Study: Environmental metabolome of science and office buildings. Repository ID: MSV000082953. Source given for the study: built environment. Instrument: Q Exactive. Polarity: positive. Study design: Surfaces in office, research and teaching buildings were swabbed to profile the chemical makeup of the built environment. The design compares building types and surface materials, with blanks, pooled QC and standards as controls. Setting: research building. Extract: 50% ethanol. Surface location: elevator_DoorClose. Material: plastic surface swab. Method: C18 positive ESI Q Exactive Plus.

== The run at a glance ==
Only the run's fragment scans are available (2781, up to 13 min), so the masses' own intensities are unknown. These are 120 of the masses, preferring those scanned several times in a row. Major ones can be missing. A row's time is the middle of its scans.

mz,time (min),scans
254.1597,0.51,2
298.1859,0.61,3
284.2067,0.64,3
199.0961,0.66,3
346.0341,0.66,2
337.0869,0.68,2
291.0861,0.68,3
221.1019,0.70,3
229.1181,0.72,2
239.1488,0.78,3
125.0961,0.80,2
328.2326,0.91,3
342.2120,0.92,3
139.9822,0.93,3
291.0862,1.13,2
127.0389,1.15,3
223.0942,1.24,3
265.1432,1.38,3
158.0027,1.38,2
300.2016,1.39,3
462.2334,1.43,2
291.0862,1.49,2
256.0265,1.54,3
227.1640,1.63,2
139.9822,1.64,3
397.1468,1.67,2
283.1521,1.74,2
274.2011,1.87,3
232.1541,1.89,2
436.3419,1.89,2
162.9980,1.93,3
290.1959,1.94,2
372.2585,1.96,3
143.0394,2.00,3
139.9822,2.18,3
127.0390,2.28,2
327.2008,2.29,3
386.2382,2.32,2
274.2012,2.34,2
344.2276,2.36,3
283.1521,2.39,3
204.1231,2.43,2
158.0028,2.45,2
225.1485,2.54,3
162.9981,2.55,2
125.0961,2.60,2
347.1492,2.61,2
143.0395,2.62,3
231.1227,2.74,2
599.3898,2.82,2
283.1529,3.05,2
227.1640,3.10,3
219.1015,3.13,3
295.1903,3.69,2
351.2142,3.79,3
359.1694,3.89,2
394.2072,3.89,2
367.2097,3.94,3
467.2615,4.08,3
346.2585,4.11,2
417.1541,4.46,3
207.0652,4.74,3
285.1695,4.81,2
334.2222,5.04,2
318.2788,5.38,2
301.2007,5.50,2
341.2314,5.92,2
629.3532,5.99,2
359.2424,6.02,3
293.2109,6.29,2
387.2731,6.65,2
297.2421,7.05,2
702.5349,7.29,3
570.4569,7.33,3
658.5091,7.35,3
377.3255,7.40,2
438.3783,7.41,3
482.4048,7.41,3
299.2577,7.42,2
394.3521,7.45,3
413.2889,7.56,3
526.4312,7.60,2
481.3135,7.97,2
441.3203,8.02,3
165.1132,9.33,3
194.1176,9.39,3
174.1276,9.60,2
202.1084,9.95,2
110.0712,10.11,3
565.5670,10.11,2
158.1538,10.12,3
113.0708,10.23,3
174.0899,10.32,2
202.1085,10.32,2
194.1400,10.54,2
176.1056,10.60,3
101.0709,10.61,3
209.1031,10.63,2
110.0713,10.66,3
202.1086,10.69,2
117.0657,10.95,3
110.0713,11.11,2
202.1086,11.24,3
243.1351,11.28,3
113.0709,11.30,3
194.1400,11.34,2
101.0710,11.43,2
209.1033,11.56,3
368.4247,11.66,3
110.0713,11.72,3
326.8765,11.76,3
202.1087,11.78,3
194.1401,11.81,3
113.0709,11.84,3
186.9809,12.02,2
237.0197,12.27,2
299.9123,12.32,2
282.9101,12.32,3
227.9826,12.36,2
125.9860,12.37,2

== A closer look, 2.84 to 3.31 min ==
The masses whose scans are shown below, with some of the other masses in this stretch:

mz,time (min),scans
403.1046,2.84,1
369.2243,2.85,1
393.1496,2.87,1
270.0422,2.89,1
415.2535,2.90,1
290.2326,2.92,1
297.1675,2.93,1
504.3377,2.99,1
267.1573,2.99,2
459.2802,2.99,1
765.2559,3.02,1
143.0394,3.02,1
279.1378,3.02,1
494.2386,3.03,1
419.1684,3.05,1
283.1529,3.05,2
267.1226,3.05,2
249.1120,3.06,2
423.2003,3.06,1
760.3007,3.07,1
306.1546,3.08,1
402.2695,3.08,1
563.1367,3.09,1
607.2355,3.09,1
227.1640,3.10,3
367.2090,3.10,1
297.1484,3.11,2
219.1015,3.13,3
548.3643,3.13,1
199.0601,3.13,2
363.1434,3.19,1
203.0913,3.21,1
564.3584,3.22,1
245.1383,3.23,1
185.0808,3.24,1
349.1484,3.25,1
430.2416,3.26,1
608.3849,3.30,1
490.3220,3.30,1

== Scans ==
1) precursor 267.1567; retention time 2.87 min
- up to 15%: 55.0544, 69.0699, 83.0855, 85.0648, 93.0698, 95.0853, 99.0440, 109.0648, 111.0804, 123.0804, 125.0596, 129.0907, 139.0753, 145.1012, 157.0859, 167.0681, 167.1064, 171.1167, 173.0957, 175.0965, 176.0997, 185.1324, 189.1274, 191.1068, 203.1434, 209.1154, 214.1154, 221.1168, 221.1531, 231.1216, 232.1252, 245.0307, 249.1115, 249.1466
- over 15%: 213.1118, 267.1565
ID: C13H24NaO4+; most likely C13H24O4 as [M+Na]+. No structure assigned.

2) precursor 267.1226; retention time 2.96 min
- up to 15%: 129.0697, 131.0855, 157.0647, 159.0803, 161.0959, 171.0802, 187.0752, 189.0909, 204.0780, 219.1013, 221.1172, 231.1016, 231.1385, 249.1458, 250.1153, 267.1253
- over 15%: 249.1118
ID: C14H19O5+; most likely C14H18O5 as [M+H]+. No structure assigned.
Peaks: 267.1253 precursor; 249.1118 C14H17O4+; 231.1016 C14H15O3+; 219.1013 C13H15O3+; 189.0909 C12H13O2+; 187.0752 C12H11O2+; 161.0959 C11H13O+; 159.0803 C11H11O+; 131.0855 C10H11+

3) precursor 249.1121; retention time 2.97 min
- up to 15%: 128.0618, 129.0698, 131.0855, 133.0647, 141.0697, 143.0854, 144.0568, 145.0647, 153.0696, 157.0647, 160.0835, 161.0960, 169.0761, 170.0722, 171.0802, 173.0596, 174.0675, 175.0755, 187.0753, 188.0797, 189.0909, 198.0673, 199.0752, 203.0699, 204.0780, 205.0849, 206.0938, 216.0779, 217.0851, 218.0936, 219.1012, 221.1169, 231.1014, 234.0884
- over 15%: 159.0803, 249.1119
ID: Comes out with scan 2, and together they fit one molecule, C14H18O5, as [M+H]+ there and [M+H-H2O]+ here. So this ion is probably C14H17O4+.
Peaks: 249.1119 precursor; 231.1014 C14H15O3+; 221.1169 C13H17O3+; 219.1012 C13H15O3+; 217.0851 C13H13O3+; 216.0779 C13H12O3+•; 205.0849 C12H13O3+; 204.0780 C12H12O3+•; 203.0699 C12H11O3+; 199.0752 C13H11O2+; 189.0909 C12H13O2+; 187.0753 C12H11O2+; 175.0755 C11H11O2+; 173.0596 C11H9O2+; 171.0802 C12H11O+; 161.0960 C11H13O+; 159.0803 C11H11O+; 157.0647 C11H9O+; 153.0696 C12H9+; 145.0647 C10H9O+; 143.0854 C11H11+; 141.0697 C11H9+; 133.0647 C9H9O+; 131.0855 C10H11+; 129.0698 C10H9+

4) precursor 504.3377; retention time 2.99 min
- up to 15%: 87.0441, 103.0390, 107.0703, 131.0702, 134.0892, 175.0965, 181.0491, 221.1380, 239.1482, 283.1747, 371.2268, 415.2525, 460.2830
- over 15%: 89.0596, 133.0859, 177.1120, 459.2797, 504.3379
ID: [M+NH4]+ of C22H46O11; best candidate, uncertain: CCOCCOCCOCCOCCOCCOCCOCCOCCOCCOCCO.
Structure candidates for C22H46O11 [M+NH4]+, most likely first: CCOCCOCCOCCOCCOCCOCCOCCOCCOCCOCCO: 64%; OCCOCCOCCOCCOCCCCOCCOCCOCCOCCOCCO: 3%; not listed: 33%
Peaks: 504.3379 precursor; 459.2797 C20H43O11+; 283.1747 C12H27O7+; 221.1380 C10H21O5+; 177.1120 C8H17O4+; 133.0859 C6H13O3+; 131.0702 C6H11O3+; 103.0390 C4H7O3+; 89.0596 C4H9O2+; 87.0441 C4H7O2+

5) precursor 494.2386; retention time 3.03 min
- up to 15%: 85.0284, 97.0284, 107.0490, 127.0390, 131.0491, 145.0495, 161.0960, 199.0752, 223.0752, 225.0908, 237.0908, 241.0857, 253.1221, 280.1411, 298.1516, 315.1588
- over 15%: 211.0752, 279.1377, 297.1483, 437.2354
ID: C25H36NO9+; most likely C25H32O9 as [M+NH4]+. No structure assigned. Much of the strong signal is not assigned to this ion.

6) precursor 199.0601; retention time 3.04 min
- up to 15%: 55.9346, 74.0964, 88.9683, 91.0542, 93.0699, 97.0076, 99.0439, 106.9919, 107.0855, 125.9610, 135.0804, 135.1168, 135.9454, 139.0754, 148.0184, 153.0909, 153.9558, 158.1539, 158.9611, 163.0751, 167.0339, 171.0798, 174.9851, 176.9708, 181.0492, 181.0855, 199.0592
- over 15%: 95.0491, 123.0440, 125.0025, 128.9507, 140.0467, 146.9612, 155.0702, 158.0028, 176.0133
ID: C9H11O5+; most likely C9H10O5 as [M+H]+. No structure assigned. Likely class: Benzene and substituted derivatives.
Peaks: 199.0592 precursor; 181.0492 C9H9O4+; 155.0702 C8H11O3+; 140.0467 C7H8O3+•; 123.0440 C7H7O2+; 95.0491 C6H7O+; 93.0699 C7H9+; 91.0542 C7H7+

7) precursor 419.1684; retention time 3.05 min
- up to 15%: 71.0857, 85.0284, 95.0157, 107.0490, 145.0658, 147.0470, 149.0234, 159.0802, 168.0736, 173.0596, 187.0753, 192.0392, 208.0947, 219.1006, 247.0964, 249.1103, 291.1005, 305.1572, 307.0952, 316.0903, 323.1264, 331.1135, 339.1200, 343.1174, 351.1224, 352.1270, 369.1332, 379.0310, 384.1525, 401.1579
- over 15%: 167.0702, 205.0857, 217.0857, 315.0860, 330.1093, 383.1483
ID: Likely syringaresinol, COc1cc(C2OCC3C(c4cc(OC)c(O)c(OC)c4)OCC23)cc(OC)c1O or a close isomer (C22H26O8, [M+H]+).
Structure candidates for C22H26O8 [M+H]+, most likely first: syringaresinol, COc1cc(C2OCC3C(c4cc(OC)c(O)c(OC)c4)OCC23)cc(OC)c1O: 43%; not listed: 57%
Peaks: 401.1579 C22H25O7+; 383.1483 C22H23O6+; 369.1332 C21H21O6+; 351.1224 C21H19O5+; 343.1174 C19H19O6+; 330.1093 C18H18O6+•; 323.1264 C20H19O4+; 315.0860 C17H15O6+; 247.0964 C14H15O4+; 219.1006 C13H15O3+; 217.0857 C13H13O3+; 205.0857 C12H13O3+; 187.0753 C12H11O2+; 173.0596 C11H9O2+; 167.0702 C9H11O3+; 159.0802 C11H11O+; 107.0490 C7H7O+; 85.0284 C4H5O2+

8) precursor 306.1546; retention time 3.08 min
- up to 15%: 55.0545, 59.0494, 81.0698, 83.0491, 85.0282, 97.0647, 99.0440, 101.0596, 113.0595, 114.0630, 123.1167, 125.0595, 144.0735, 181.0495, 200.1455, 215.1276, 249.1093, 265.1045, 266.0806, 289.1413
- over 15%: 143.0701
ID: C13H24NO7+; most likely C13H20O7 as [M+NH4]+. No structure assigned.
Peaks: 215.1276 C11H19O4+; 143.0701 C7H11O3+; 125.0595 C7H9O2+; 113.0595 C6H9O2+; 97.0647 C6H9O+; 83.0491 C5H7O+

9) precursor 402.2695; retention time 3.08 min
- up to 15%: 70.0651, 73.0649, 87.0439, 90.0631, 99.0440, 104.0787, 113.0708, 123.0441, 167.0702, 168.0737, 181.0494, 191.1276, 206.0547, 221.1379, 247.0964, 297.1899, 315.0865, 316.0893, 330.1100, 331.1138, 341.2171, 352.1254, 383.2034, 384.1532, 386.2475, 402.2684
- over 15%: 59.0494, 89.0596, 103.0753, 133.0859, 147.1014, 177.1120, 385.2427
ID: [M+NH4]+ of C17H36O9; best candidate, uncertain: COCCOCCOCCOCCOCCOCCOCCOCCO.
Structure candidates for C17H36O9 [M+NH4]+, most likely first: COCCOCCOCCOCCOCCOCCOCCOCCO: 69%; not listed: 31%
Peaks: 402.2684 precursor; 385.2427 C17H37O9+; 177.1120 C8H17O4+; 167.0702 C9H11O3+; 147.1014 C7H15O3+; 133.0859 C6H13O3+; 103.0753 C5H11O2+; 89.0596 C4H9O2+; 87.0439 C4H7O2+; 59.0494 C3H7O+

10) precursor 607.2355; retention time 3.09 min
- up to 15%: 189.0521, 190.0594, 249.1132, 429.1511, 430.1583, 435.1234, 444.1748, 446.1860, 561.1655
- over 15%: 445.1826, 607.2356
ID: C28H40NaO13+; most likely C28H40O13 as [M+Na]+. No structure assigned.
Structure candidates for C28H40O13 [M+Na]+, most likely first: COc1cc(CC(CO)C(CO)Cc2cc(OC)c(OC3OC(CO)C(O)C(O)C3O)c(OC)c2)cc(OC)c1O: 45%; COCC(Cc1cc(OC)c(O)c(OC)c1)C(COC1OC(CO)C(O)C(O)C1O)Cc1cc(O)c(O)c(OC)c1: 4%; COc1cc(CC(CO)C(COC2OC(CO)C(O)C(O)C2O)Cc2cc(OC)c(O)c(OC)c2)cc(OC)c1O: 3%; not listed: 48%
Peaks: 607.2356 precursor; 445.1826 C22H30NaO8+; 444.1748 C22H29NaO8+•; 429.1511 C21H26NaO8+; 189.0521 C9H10NaO3+

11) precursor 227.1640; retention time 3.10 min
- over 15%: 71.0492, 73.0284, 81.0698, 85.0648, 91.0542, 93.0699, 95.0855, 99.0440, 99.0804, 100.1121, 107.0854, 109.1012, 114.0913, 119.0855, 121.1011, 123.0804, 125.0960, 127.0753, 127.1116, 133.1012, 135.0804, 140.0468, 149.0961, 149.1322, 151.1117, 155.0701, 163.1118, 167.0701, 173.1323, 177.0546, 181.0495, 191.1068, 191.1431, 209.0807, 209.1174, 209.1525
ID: C13H23O3+; most likely C13H22O3 as [M+H]+. No structure assigned.
Peaks: 209.1525 C13H21O2+; 191.1431 C13H19O+; 173.1323 C13H17+; 163.1118 C11H15O+; 155.0701 C8H11O3+; 151.1117 C10H15O+; 149.1322 C11H17+; 149.0961 C10H13O+; 133.1012 C10H13+; 127.1116 C8H15O+; 127.0753 C7H11O2+; 125.0960 C8H13O+; 123.0804 C8H11O+; 121.1011 C9H13+; 119.0855 C9H11+; 109.1012 C8H13+; 107.0854 C8H11+; 99.0804 C6H11O+; 99.0440 C5H7O2+; 95.0855 C7H11+; 93.0699 C7H9+; 91.0542 C7H7+; 85.0648 C5H9O+; 81.0698 C6H9+; 73.0284 C3H5O2+; 71.0492 C4H7O+

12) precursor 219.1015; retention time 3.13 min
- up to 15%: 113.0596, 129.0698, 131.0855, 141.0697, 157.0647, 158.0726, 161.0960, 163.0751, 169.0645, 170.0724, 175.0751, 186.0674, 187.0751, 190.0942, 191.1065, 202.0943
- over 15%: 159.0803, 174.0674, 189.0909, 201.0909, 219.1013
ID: Ion formula C13H15O3+; adduct and structure open.
Peaks: 219.1013 precursor; 201.0909 C13H13O2+; 191.1065 C12H15O2+; 189.0909 C12H13O2+; 175.0751 C11H11O2+; 174.0674 C11H10O2+•; 169.0645 C12H9O+; 159.0803 C11H11O+; 157.0647 C11H9O+; 141.0697 C11H9+; 131.0855 C10H11+; 129.0698 C10H9+

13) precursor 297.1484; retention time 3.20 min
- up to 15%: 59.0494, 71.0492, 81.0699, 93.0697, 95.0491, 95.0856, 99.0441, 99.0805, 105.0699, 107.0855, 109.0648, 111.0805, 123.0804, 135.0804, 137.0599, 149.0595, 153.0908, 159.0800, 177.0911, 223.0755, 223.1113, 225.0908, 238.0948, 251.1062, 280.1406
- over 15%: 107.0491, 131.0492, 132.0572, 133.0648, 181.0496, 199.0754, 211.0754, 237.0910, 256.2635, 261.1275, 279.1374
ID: Ion formula C19H21O3+; adduct and structure open.
Peaks: 279.1374 C19H19O2+; 261.1275 C19H17O+; 251.1062 C17H15O2+; 237.0910 C16H13O2+; 225.0908 C15H13O2+; 223.1113 C16H15O+; 223.0755 C15H11O2+; 211.0754 C14H11O2+; 199.0754 C13H11O2+; 177.0911 C11H13O2+; 159.0800 C11H11O+; 153.0908 C9H13O2+; 149.0595 C9H9O2+; 137.0599 C8H9O2+; 135.0804 C9H11O+; 133.0648 C9H9O+; 132.0572 C9H8O+•; 131.0492 C9H7O+; 123.0804 C8H11O+; 111.0805 C7H11O+; 109.0648 C7H9O+; 107.0855 C8H11+; 107.0491 C7H7O+; 105.0699 C8H9+; 99.0805 C6H11O+; 99.0441 C5H7O2+; 95.0856 C7H11+; 95.0491 C6H7O+; 93.0697 C7H9+; 81.0699 C6H9+; 71.0492 C4H7O+; 59.0494 C3H7O+

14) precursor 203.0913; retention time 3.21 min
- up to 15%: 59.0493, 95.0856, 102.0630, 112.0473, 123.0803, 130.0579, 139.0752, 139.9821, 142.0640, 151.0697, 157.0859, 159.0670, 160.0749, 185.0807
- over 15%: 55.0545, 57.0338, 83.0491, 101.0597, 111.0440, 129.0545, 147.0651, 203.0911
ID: Ion formula C9H15O5+; adduct and structure open.
Peaks: 203.0911 precursor; 157.0859 C8H13O3+; 147.0651 C6H11O4+; 139.0752 C8H11O2+; 129.0545 C6H9O3+; 123.0803 C8H11O+; 111.0440 C6H7O2+; 101.0597 C5H9O2+; 83.0491 C5H7O+; 57.0338 C3H5O+; 55.0545 C4H7+

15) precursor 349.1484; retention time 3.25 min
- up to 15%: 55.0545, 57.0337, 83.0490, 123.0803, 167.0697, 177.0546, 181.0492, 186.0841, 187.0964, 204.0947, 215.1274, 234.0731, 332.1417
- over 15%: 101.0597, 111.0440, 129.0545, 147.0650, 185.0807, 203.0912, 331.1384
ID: Best ion formula, uncertain: C15H25O9+. This ion alone may not settle the call.
Peaks: 331.1384 C15H23O8+; 215.1274 C11H19O4+; 203.0912 C9H15O5+; 185.0807 C9H13O4+; 147.0650 C6H11O4+; 129.0545 C6H9O3+; 111.0440 C6H7O2+; 101.0597 C5H9O2+; 83.0490 C5H7O+; 55.0545 C4H7+

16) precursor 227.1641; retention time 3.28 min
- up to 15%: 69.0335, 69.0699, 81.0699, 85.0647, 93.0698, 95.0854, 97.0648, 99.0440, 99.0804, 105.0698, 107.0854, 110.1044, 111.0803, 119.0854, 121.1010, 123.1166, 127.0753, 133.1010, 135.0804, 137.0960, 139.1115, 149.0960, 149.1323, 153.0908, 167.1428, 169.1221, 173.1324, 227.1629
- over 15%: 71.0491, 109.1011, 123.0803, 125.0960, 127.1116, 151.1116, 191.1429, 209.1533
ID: Ion formula C13H23O3+; adduct and structure open.
Peaks: 227.1629 precursor; 209.1533 C13H21O2+; 191.1429 C13H19O+; 173.1324 C13H17+; 169.1221 C10H17O2+; 167.1428 C11H19O+; 153.0908 C9H13O2+; 151.1116 C10H15O+; 149.1323 C11H17+; 133.1010 C10H13+; 127.1116 C8H15O+; 127.0753 C7H11O2+; 125.0960 C8H13O+; 123.1166 C9H15+; 123.0803 C8H11O+; 121.1010 C9H13+; 119.0854 C9H11+; 111.0803 C7H11O+; 109.1011 C8H13+; 107.0854 C8H11+; 99.0804 C6H11O+; 99.0440 C5H7O2+; 95.0854 C7H11+; 93.0698 C7H9+; 85.0647 C5H9O+; 81.0699 C6H9+; 71.0491 C4H7O+; 69.0335 C4H5O+

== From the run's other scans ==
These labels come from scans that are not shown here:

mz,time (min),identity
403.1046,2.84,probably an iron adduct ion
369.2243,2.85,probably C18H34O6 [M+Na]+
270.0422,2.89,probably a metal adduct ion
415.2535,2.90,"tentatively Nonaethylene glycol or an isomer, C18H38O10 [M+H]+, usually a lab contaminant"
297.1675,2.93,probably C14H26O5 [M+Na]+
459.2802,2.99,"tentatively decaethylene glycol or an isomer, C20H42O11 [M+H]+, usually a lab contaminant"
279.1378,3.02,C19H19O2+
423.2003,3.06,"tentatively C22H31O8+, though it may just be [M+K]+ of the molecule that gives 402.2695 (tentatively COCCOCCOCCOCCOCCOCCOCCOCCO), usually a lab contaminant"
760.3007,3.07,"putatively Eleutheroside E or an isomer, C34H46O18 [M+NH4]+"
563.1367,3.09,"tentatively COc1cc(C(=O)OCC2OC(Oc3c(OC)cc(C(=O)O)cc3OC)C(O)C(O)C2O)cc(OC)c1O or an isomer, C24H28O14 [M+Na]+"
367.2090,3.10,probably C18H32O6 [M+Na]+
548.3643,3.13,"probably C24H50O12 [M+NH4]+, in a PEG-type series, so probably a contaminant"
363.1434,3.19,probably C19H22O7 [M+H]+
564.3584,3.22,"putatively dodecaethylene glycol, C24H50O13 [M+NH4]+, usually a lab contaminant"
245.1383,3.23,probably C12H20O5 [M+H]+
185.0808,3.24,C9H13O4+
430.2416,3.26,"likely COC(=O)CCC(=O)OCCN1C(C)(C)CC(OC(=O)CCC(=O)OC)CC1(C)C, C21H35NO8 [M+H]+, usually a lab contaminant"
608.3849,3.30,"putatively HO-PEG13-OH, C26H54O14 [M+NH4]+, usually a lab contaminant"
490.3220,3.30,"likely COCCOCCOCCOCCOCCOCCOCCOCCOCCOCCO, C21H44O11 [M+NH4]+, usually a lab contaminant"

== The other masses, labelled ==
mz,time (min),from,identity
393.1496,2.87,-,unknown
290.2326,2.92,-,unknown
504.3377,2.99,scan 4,"tentatively CCOCCOCCOCCOCCOCCOCCOCCOCCOCCOCCO, C22H46O11 [M+NH4]+, usually a lab contaminant"
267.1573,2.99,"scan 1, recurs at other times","probably C13H24O4 [M+Na]+ (perhaps background, or a peak's tail)"
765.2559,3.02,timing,probably [M+Na]+ of the molecule that gives 760.3007 (putatively Eleutheroside E or an isomer)
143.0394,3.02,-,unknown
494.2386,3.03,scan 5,probably C25H32O9 [M+NH4]+ (the spectrum may be mixed)
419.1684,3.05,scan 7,"likely syringaresinol or an isomer, C22H26O8 [M+H]+"
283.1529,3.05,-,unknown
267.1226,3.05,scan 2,probably C14H18O5 [M+H]+
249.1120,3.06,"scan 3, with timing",probably [M+H-H2O]+ of the molecule that gives 267.1226 (C14H18O5)
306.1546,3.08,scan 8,probably C13H20O7 [M+NH4]+
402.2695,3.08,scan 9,"tentatively COCCOCCOCCOCCOCCOCCOCCOCCO, C17H36O9 [M+NH4]+, usually a lab contaminant"
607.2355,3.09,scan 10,probably C28H40O13 [M+Na]+
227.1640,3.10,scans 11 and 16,probably C13H22O3 [M+H]+
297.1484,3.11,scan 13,C19H21O3+
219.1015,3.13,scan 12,C13H15O3+
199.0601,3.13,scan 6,probably C9H10O5 [M+H]+
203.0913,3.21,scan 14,C9H15O5+
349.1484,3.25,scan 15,tentatively C15H25O9+

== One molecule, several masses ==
- At 3.05 min, 2 masses probably come from one molecule, C14H18O5: 267.1226 [M+H]+ and 249.1120 [M+H-H2O]+.
- At 3.07 min, 2 masses probably come from one molecule, putatively Eleutheroside E or an isomer (C34H46O18): 760.3007 [M+NH4]+ and 765.2559 [M+Na]+.